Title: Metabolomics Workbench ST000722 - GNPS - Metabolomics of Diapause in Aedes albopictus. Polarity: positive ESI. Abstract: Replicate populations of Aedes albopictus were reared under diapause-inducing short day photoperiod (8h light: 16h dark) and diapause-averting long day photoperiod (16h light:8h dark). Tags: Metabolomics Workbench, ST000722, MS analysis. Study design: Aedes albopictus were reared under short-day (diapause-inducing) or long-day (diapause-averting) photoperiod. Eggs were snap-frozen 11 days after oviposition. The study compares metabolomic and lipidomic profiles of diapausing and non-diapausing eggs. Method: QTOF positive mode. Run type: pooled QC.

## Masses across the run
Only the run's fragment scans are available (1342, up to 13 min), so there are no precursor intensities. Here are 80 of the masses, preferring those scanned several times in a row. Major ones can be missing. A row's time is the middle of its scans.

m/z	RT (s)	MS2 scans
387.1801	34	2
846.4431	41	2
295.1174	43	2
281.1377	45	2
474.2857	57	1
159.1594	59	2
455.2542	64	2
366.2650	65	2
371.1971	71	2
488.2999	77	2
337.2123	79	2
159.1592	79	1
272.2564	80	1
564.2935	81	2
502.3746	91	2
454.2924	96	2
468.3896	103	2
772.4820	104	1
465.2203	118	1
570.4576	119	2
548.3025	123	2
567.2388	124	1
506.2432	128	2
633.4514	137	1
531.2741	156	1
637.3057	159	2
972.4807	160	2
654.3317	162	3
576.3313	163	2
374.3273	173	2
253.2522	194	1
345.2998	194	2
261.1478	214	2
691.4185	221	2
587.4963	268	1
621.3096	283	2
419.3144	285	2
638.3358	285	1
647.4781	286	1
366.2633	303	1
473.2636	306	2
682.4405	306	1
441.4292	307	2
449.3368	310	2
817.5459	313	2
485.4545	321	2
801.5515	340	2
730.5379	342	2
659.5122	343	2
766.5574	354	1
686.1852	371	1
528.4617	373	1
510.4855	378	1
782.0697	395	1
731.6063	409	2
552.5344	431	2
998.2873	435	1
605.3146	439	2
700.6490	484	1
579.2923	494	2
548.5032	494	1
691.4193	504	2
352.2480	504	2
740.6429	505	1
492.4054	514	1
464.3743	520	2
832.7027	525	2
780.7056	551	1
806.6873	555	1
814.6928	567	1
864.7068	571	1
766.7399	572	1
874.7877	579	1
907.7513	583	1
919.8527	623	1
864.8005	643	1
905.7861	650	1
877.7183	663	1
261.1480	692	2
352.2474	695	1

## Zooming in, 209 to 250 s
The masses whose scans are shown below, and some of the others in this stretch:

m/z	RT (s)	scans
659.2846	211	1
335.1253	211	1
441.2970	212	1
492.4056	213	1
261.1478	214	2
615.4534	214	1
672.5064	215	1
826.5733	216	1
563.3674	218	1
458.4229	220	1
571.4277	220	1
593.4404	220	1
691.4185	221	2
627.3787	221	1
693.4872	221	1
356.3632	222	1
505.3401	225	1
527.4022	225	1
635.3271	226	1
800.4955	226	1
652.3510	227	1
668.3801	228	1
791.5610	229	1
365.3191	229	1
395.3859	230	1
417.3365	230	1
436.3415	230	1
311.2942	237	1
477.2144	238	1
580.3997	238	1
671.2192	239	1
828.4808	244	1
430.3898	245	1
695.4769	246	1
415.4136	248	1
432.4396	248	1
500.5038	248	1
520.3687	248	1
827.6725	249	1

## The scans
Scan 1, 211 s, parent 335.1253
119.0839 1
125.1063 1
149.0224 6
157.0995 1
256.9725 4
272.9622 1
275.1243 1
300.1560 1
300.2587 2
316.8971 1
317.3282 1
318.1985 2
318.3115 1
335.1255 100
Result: Best ion formula, uncertain: C19H20NaO4+.

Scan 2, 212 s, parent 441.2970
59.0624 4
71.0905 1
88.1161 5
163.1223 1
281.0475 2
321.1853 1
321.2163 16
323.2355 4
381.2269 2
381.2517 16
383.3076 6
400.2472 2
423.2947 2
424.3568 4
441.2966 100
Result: The ion is C26H42NaO4+. Another ion of the same compound would help confirm this.

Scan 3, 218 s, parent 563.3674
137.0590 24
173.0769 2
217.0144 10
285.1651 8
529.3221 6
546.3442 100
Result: Formula candidates: C28H53N4NaO4P+ 0.56; C31H51N2O7+ 0.43. Top candidate: [M+Na]+ of C28H53N4O4P. Assuming C28H53N4NaO4P+: fragments: 546.3442 C28H50N3NaO4P+, 285.1651 C22H21+.

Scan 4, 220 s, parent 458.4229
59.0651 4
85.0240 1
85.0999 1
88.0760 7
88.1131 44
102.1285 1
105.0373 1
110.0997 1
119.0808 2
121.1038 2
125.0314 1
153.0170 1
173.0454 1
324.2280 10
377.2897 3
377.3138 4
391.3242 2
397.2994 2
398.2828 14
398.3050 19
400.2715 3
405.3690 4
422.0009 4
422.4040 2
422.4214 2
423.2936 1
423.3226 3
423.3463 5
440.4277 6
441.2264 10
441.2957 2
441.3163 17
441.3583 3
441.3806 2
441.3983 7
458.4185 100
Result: Precursor loses NH3 to 441.3983. Small ions: 88.1131 C5H14N+, 88.0760 C4H10NO+.

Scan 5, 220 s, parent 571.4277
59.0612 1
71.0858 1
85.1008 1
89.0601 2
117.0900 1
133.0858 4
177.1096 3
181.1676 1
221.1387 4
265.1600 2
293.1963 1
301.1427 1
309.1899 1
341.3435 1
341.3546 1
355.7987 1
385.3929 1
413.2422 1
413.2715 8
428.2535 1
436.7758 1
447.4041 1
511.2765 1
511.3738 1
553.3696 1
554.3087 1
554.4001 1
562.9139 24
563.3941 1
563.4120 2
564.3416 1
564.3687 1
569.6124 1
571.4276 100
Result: Small ions: 89.0601 C4H9O2+, 59.0612 C2H7N2+.

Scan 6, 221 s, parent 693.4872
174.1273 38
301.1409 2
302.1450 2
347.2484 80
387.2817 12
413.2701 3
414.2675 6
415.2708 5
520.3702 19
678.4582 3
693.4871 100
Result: Best ion formula, uncertain: C48H61N4+. Confidence 0.71.
Assigned peaks: 174.1273 C12H16N+; 347.2484 C24H31N2+; 387.2817 C27H35N2+; 520.3702 C36H46N3+ (loss of C12H15N); 693.4871 precursor

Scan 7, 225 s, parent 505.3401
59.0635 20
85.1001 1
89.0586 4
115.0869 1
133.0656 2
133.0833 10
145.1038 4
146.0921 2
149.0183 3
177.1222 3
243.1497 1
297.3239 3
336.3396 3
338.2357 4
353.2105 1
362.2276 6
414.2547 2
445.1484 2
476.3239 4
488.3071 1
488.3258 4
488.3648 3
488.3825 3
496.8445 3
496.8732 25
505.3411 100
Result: Small ions: 146.0921 C5H12N3O2+, 115.0869 C5H11N2O+.

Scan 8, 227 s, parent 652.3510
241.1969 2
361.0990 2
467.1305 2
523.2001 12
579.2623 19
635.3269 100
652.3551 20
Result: Best ion formula, uncertain: C34H56NO7P2+. Confidence 0.57.
Assigned peaks: 523.2001 C26H37O7P2+ (loss of C8H19N); 579.2623 C30H45O7P2+ (loss of C4H11N); 635.3269 C34H53O7P2+ (loss of NH3); 652.3551 precursor

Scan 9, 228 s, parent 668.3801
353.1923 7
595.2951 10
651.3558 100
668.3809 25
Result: Precursor loses NH3 to 651.3558.

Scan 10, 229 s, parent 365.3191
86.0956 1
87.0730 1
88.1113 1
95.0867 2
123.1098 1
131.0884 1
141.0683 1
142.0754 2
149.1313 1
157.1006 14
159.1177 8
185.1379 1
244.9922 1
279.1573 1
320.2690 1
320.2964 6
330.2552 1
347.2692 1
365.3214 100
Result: Precursor loses CH3NO to 320.2964. Small ions: 159.1177 C12H15+, 157.1006 C12H13+, 86.0956 C5H12N+.

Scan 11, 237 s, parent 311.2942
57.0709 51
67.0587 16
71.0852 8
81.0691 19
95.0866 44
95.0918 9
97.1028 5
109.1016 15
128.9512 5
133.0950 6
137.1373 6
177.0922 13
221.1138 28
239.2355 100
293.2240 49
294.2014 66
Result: Small ions: 109.1016 C8H13+, 81.0691 C6H9+, 71.0852 C5H11+, 57.0709 C4H9+.

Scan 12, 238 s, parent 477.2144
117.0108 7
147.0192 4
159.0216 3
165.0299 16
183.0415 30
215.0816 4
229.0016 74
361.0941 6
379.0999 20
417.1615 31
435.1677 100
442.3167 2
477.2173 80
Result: Best ion formula, uncertain: C22H39O7P2+. Confidence 0.74. Class: Benzene and substituted derivatives.
Assigned peaks: 229.0016 C5H11O6P2+; 417.1615 C19H31O6P2+ (loss of C3H8O); 435.1677 C19H33O7P2+ (loss of C3H6); 477.2173 precursor

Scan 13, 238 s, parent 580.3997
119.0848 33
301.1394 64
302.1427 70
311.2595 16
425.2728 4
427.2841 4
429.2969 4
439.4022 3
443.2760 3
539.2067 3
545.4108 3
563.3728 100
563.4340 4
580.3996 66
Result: Precursor loses NH3 to 563.3728. Small ions: 119.0848 C9H11+.

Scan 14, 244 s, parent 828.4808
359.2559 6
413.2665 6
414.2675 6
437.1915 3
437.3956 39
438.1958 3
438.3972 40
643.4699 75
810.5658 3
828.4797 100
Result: Lipid: PS 40:10 (C46H70NO10P, [M+H]+).
Assigned peaks: 359.2559 C23H35O3+; 828.4797 precursor

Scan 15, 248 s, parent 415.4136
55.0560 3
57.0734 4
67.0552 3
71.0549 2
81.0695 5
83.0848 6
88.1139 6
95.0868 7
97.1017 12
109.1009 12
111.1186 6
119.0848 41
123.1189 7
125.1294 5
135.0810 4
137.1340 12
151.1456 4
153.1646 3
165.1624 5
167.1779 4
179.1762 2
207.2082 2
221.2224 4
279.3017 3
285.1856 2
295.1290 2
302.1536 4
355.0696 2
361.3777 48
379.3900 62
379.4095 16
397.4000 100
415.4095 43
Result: Best ion formula, uncertain: C26H55O3+. Another ion of the same compound would help confirm this.

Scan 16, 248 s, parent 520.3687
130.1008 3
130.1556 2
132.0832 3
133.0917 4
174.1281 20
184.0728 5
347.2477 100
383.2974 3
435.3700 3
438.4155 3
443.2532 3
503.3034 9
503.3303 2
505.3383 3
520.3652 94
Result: The ion is C36H46N3+. A better scan would help confirm this. Confidence 0.96.
Assigned peaks: 174.1281 C12H16N+; 347.2477 C24H31N2+ (loss of C12H15N); 520.3652 precursor

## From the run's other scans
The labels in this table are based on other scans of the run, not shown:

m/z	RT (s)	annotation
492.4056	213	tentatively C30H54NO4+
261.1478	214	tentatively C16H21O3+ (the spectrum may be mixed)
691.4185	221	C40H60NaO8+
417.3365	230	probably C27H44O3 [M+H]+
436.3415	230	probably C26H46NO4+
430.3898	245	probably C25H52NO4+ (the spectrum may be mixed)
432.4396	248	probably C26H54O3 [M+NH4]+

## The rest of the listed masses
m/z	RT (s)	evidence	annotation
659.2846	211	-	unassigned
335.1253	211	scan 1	tentatively C19H20NaO4+
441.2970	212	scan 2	probably C26H42NaO4+
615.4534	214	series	probably a PEG-type polymer or detergent, one of a series 44.026 Da apart in neutral mass
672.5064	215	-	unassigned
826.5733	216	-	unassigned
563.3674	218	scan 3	unassigned
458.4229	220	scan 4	unassigned
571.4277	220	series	probably a PEG-type polymer or detergent, one of a series 44.026 Da apart in neutral mass
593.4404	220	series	probably a PEG-type polymer or detergent, one of a series 44.026 Da apart in neutral mass
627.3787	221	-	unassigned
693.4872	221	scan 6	tentatively C48H61N4+
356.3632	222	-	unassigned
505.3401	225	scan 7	unassigned
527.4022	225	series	probably a PEG-type polymer or detergent, one of a series 44.026 Da apart in neutral mass
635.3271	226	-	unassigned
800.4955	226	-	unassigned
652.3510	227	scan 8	tentatively C34H56NO7P2+
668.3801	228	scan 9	unassigned
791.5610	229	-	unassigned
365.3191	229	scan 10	unassigned
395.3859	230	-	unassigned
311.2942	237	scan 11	unassigned
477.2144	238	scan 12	tentatively C22H39O7P2+
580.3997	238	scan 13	unassigned
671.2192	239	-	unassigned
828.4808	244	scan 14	PS 40:10, C46H70NO10P [M+H]+
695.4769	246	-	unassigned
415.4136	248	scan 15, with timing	probably [M+H]+ of the molecule that gives 432.4396 (C26H54O3)
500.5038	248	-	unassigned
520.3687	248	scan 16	probably C36H46N3+
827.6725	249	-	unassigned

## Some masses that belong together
- At 248 s, 2 masses probably come from one molecule, C26H54O3: 432.4396 [M+NH4]+ and 415.4136 [M+H]+.